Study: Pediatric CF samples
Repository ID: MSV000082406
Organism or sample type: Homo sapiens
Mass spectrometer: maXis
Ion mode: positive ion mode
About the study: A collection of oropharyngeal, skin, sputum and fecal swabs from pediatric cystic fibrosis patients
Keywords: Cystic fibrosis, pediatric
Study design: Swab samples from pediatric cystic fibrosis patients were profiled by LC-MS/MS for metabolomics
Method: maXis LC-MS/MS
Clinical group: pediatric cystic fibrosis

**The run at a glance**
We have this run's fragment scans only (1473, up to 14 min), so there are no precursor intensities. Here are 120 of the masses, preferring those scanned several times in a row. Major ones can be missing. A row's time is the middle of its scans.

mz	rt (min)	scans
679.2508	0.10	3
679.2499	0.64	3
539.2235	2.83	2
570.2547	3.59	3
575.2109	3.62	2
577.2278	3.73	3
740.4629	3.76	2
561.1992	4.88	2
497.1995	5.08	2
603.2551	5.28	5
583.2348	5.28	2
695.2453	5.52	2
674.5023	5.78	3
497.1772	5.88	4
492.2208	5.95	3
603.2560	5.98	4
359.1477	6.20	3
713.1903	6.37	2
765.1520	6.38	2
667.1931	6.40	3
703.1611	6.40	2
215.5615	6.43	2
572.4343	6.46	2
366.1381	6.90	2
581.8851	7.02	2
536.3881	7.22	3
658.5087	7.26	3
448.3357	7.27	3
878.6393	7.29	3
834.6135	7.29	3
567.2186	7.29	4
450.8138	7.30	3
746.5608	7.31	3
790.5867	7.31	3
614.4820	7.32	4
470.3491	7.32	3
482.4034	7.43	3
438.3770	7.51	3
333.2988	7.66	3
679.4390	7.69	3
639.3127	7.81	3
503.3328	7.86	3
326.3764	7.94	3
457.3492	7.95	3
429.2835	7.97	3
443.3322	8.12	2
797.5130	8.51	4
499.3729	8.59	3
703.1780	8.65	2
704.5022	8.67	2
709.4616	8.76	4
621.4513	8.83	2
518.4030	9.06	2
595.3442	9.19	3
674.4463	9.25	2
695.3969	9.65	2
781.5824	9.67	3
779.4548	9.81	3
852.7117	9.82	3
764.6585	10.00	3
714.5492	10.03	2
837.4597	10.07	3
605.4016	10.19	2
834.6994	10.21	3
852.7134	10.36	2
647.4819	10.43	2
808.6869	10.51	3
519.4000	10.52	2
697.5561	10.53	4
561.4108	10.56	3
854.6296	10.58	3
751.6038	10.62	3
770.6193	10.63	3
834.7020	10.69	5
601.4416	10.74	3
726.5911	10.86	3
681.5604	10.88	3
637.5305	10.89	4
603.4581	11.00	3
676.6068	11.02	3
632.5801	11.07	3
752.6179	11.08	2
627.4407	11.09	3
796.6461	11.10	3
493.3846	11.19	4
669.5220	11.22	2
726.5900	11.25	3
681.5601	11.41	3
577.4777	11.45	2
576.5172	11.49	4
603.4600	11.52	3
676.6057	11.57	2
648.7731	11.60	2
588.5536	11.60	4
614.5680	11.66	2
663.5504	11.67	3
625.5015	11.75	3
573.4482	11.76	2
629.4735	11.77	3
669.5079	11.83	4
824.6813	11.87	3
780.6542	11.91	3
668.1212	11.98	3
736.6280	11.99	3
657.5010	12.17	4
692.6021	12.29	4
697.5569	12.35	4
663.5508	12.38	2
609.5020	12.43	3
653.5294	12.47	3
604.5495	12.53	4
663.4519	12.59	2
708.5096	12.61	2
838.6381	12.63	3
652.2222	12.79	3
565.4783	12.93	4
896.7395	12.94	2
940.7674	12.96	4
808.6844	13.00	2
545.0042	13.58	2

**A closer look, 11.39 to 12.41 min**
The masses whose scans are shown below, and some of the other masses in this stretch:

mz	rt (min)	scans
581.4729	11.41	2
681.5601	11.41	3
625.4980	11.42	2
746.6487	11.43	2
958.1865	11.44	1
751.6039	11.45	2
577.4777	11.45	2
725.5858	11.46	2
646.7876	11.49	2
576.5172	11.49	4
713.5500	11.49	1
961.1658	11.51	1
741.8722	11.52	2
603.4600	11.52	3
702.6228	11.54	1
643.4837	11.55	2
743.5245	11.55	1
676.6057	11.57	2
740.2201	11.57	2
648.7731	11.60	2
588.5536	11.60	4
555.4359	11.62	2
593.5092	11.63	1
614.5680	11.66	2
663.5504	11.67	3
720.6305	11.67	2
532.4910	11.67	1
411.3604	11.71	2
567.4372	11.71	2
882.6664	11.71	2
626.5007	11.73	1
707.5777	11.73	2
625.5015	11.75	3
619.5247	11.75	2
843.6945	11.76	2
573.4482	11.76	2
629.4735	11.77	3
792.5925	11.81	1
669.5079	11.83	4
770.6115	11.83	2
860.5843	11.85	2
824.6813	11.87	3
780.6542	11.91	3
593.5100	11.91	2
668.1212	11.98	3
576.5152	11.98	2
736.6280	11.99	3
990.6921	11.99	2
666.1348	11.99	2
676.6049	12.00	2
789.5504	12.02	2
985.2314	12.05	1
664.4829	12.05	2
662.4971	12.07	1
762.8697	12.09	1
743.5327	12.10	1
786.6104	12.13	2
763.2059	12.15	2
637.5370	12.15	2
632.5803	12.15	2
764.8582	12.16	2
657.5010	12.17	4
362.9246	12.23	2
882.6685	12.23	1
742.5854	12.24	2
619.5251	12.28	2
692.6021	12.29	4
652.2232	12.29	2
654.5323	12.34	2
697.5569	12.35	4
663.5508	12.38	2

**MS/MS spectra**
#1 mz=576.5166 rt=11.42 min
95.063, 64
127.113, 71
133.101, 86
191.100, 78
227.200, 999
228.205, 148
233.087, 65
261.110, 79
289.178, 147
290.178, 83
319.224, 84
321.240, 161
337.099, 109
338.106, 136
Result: Likely formula C33H66O6 ([M+NH4]+, ion C33H70NO6+). A better scan would help confirm this. Confidence 0.81.
Annotated peaks:
227.200 C14H27O2+
133.101 C10H13+
Possible structures for C33H66O6 [M+NH4]+ (probability):
0.44 2-[2-[2-(2-tridecoxyethoxy)ethoxy]ethoxy]ethyl dodecanoate, CCCCCCCCCCCCCOCCOCCOCCOCCOC(=O)CCCCCCCCCCC
0.56 none of these

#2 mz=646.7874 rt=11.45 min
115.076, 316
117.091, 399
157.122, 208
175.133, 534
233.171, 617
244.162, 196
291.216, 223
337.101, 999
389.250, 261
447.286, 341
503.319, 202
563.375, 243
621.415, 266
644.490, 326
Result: Fragments with one fitting formula: 117.091 C6H13O2+, 115.076 C6H11O2+.

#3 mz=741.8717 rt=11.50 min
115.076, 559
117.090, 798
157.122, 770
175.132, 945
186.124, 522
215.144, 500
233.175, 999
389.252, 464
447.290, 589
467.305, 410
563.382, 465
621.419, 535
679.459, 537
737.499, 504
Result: Fragments with one fitting formula: 157.122 C9H17O2+, 115.076 C6H11O2+.

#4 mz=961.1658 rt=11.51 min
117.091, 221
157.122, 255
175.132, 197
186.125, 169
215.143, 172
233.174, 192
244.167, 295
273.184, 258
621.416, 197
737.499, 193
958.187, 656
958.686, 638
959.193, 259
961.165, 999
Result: Fragments with one fitting formula: 157.122 C9H17O2+, 117.091 C6H13O2+.

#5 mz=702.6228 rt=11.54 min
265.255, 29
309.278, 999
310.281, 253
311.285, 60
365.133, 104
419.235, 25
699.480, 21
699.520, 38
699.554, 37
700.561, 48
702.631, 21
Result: Best ion formula, uncertain: C41H84NO7+. Confidence 0.55.
Annotated peaks:
309.278 C20H37O2+

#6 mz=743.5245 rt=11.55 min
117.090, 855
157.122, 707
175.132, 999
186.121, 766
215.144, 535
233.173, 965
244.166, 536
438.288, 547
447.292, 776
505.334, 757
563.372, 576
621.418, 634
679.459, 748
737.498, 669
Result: Fragments with one fitting formula: 157.122 C9H17O2+.

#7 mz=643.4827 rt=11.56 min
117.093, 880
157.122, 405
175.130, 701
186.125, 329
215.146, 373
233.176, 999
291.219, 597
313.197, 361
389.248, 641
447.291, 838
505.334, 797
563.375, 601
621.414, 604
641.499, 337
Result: Fragments with one fitting formula: 157.122 C9H17O2+.

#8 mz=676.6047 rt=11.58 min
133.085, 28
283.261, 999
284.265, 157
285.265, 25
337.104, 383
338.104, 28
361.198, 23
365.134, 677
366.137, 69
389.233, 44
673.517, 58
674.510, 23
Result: [M+NH4]+ of C39H78O7; probably CCCCCCCCCCCCCCCC(=O)OCCOCCOCCOCCOCCOCCCCCCCCCCCCC or a near isomer.

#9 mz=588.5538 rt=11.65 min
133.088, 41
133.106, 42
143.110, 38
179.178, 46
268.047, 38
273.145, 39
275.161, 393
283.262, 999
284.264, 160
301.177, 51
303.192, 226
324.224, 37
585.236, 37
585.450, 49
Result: Likely formula C35H70O5 ([M+NH4]+, ion C35H74NO5+). Confidence 0.82.
Annotated peaks:
283.262 C18H35O2+
Possible structures for C35H70O5 [M+NH4]+ (probability):
0.52 2-[2-(2-tridecoxyethoxy)ethoxy]ethyl hexadecanoate, CCCCCCCCCCCCCCCC(=O)OCCOCCOCCOCCCCCCCCCCCCC
0.48 none of these

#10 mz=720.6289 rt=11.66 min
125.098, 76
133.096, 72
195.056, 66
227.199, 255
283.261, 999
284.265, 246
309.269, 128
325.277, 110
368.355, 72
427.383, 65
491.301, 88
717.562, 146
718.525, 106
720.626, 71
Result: Fragments with one fitting formula: 133.096 C5H13N2O2+.

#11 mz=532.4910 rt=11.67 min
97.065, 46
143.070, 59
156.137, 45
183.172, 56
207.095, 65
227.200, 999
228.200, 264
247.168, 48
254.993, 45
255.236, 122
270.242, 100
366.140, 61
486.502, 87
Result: Tentatively 2-[2-(2-tridecoxyethoxy)ethoxy]ethyl dodecanoate, CCCCCCCCCCCCCOCCOCCOCCOC(=O)CCCCCCCCCCC or a related isomer (C31H62O5, [M+NH4]+). Confidence 0.69.
Annotated peaks:
270.242 C16H32NO2+
227.200 C14H27O2+
156.137 C9H18NO+
143.070 C7H11O3+
97.065 C6H9O+

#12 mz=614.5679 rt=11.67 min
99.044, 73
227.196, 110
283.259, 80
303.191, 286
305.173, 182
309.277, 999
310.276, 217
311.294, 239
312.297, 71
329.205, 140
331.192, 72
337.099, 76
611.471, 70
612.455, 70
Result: Best ion formula, uncertain: C37H76NO5+. A better scan would help confirm this. Confidence 0.70.
Annotated peaks:
311.294 C20H39O2+
309.277 C20H37O2+
99.044 C5H7O2+

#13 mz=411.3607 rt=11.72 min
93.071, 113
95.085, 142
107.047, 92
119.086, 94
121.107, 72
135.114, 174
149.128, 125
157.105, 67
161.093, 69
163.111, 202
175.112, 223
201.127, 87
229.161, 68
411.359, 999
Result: Best ion formula, uncertain: C29H47O+. A better scan would help confirm this.

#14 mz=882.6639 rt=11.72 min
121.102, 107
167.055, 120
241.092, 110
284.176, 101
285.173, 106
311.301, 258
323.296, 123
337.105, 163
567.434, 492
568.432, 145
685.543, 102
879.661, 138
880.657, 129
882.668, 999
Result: Not annotated.

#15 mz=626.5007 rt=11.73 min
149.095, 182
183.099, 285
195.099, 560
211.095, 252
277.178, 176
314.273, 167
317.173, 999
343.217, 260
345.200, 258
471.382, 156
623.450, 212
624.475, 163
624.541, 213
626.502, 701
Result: Not annotated.

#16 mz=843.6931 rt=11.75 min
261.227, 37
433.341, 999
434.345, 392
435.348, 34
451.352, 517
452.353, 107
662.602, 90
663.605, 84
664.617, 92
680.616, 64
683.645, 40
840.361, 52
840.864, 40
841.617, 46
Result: Best ion formula, uncertain: C58H92NaO2+. Confidence 0.85.
Annotated peaks:
451.352 C29H48NaO2+
433.341 C29H46NaO+

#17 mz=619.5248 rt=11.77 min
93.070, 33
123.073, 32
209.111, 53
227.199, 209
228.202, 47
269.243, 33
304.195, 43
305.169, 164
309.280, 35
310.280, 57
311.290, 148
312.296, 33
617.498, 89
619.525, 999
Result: Best ion formula, uncertain: C37H72NaO5+. Another ion of the same compound would help confirm this.

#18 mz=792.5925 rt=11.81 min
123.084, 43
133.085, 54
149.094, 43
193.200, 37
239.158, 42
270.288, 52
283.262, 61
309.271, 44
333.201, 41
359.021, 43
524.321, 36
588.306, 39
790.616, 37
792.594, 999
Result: The ion is C44H83NNaO9+. Another ion of the same compound would help confirm this.

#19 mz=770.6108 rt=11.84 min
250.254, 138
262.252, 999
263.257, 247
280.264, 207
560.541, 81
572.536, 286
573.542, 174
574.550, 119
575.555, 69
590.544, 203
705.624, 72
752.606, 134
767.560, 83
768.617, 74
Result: Lipid HexCer 38:2;O3 (C44H83NO9, [M+H]+); chains and positions are not fixed. Confidence 0.95.
Annotated peaks:
575.555 C42H71+
573.542 C35H73O5+ loss of C9H11NO4
560.541 C37H70NO2+
280.264 C18H34NO+
262.252 C18H32N+

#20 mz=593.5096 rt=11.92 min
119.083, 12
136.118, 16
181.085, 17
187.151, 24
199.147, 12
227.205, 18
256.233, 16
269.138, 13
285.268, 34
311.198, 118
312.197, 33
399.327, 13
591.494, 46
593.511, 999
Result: Best ion formula, uncertain: C35H70NaO5+. Another ion of the same compound would help confirm this.

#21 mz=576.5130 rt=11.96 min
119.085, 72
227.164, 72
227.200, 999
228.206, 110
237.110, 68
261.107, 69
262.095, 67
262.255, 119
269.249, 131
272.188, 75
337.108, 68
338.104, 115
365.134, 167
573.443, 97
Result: Fragments with one fitting formula: 119.085 C9H11+.

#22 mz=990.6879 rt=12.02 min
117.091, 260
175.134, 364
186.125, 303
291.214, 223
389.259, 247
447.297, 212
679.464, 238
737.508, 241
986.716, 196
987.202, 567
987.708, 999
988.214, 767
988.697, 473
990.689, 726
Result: Fragments with one fitting formula: 117.091 C6H13O2+.

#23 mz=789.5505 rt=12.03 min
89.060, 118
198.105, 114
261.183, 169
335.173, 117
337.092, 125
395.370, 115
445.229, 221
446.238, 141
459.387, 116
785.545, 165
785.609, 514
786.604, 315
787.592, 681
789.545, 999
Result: Fragments with one fitting formula: 89.060 C4H9O2+. Commonly read as 89.060 (polyethylene glycol unit), though other structures fit.

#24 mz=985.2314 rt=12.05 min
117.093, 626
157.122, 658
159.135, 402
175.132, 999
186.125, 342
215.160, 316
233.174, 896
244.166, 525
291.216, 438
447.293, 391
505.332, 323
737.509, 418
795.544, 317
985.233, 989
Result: Not annotated.

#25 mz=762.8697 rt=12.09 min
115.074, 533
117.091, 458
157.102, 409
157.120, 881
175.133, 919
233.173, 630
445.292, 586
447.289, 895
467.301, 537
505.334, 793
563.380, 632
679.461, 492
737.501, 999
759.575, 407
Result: Fragments with one fitting formula: 117.091 C6H13O2+.

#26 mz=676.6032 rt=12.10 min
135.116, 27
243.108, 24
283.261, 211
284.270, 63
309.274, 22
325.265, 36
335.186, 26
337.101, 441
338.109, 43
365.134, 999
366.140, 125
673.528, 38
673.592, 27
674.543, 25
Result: Best ion formula, uncertain: C39H82NO7+.

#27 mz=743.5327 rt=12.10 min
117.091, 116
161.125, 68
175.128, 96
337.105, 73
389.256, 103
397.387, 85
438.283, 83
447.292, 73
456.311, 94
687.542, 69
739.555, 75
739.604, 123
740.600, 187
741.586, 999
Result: Fragments with one fitting formula: 117.091 C6H13O2+.

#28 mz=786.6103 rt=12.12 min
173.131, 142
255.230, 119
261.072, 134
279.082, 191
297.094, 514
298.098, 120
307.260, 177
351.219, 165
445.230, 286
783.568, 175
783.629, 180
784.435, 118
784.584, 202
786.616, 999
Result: Fragments with one fitting formula: 173.131 C13H17+.

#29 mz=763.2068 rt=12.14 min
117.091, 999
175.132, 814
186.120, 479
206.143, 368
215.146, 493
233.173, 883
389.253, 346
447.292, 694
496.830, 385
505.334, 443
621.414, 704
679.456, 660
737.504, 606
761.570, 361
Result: Fragments with one fitting formula: 117.091 C6H13O2+.

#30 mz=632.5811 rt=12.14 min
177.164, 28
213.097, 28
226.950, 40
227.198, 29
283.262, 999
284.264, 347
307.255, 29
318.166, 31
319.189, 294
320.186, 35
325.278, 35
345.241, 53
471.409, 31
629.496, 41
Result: Tentatively CCCCCCCCCCCCCCCC(=O)OCCOCCOCCOCCOCCCCCCCCCCCCC or a related isomer (C37H74O6, [M+NH4]+). Confidence 0.51. Likely class: Fatty Acyls.
Annotated peaks:
283.262 C18H35O2+
Possible structures for C37H74O6 [M+NH4]+ (probability):
0.39 CCCCCCCCCCCCCCCC(=O)OCCOCCOCCOCCOCCCCCCCCCCCCC
0.61 none of these

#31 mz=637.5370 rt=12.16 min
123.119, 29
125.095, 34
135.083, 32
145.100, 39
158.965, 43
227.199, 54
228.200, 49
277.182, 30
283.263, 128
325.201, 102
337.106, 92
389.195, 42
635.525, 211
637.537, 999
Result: Appears at about the same time as scan 30, and together they fit one molecule, C37H74O6, as [M+NH4]+ there and [M+Na]+ here. So this ion is probably C37H74NaO6+.

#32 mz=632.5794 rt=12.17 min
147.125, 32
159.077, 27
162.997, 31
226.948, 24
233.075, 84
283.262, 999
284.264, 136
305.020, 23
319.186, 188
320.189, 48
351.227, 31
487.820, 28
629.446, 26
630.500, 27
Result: Tentatively CCCCCCCCCCCCCCCC(=O)OCCOCCOCCOCCOCCCCCCCCCCCCC or a related isomer (C37H74O6, [M+NH4]+). Confidence 0.51. Likely class: Fatty Acyls.
Annotated peaks:
283.262 C18H35O2+
Possible structures for C37H74O6 [M+NH4]+ (probability):
0.39 CCCCCCCCCCCCCCCC(=O)OCCOCCOCCOCCOCCCCCCCCCCCCC
0.61 none of these

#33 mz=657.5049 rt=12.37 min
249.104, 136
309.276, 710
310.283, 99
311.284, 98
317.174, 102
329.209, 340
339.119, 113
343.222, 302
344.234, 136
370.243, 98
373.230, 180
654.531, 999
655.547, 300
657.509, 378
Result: Unknown.

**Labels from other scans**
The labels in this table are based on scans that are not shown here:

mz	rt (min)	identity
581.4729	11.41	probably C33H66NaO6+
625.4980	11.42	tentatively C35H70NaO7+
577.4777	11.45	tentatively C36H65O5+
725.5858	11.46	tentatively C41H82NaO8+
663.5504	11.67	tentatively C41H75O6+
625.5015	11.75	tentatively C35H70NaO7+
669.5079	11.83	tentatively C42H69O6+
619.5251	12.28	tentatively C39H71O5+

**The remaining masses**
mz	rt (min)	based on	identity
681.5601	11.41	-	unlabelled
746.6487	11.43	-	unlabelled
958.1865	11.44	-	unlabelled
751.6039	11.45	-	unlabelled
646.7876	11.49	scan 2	unlabelled
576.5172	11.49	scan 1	probably C33H66O6 [M+NH4]+
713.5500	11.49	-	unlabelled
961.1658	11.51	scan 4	unlabelled
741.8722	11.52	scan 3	unlabelled
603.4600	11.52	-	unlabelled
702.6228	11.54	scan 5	tentatively C41H84NO7+
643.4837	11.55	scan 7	unlabelled
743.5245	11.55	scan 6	unlabelled
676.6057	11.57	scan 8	likely CCCCCCCCCCCCCCCC(=O)OCCOCCOCCOCCOCCOCCCCCCCCCCCCC or an isomer, C39H78O7 [M+NH4]+, usually a lab contaminant
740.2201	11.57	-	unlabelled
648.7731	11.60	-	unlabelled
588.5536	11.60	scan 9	probably C35H70O5 [M+NH4]+
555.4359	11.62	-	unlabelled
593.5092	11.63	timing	probably [M+Na]+ of the molecule that gives 588.5536 (C35H70O5)
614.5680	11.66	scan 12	tentatively C37H76NO5+
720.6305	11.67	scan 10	unlabelled
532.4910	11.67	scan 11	tentatively 2-[2-(2-tridecoxyethoxy)ethoxy]ethyl dodecanoate or an isomer, C31H62O5 [M+NH4]+, usually a lab contaminant
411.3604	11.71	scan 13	tentatively C29H47O+
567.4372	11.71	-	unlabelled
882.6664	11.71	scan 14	unlabelled
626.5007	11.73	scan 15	unlabelled
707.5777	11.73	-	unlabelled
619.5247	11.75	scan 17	tentatively C37H72NaO5+
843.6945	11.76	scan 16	tentatively C58H92NaO2+
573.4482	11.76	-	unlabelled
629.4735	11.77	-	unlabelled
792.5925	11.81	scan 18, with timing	probably [M+Na]+ of the molecule that gives 770.6115 (HexCer 38:2;O3)
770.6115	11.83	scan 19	HexCer 38:2;O3, C44H83NO9 [M+H]+
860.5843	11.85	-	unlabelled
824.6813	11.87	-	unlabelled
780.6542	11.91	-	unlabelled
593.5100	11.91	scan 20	tentatively C35H70NaO5+
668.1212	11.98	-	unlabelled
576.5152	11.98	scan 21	unlabelled
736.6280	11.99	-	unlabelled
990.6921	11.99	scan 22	unlabelled
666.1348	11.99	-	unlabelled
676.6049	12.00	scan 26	tentatively C39H82NO7+
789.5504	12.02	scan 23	unlabelled
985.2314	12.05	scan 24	unlabelled
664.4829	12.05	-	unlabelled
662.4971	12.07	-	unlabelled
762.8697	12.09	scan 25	unlabelled
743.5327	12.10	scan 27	unlabelled
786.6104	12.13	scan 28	unlabelled
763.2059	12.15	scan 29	unlabelled
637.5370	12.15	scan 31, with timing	probably [M+Na]+ of the molecule that gives 632.5803 (C37H74O6), usually a lab contaminant
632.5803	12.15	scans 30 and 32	tentatively CCCCCCCCCCCCCCCC(=O)OCCOCCOCCOCCOCCCCCCCCCCCCC or an isomer, C37H74O6 [M+NH4]+, usually a lab contaminant
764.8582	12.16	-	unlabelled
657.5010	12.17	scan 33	unlabelled
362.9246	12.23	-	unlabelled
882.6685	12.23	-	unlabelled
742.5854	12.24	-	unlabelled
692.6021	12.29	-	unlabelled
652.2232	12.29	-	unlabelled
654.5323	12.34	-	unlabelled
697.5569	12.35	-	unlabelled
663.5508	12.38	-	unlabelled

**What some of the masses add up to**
- At 11.60 min, 2 masses probably come from one molecule, C35H70O5: 588.5536 [M+NH4]+ and 593.5092 [M+Na]+.
- At 11.83 min, 2 masses probably come from one molecule, HexCer 38:2;O3 (C44H83NO9): 770.6115 [M+H]+ and 792.5925 [M+Na]+.
- At 12.15 min, 2 masses probably come from one molecule, tentatively CCCCCCCCCCCCCCCC(=O)OCCOCCOCCOCCOCCCCCCCCCCCCC or an isomer (C37H74O6), usually a lab contaminant: 632.5803 [M+NH4]+ and 637.5370 [M+Na]+.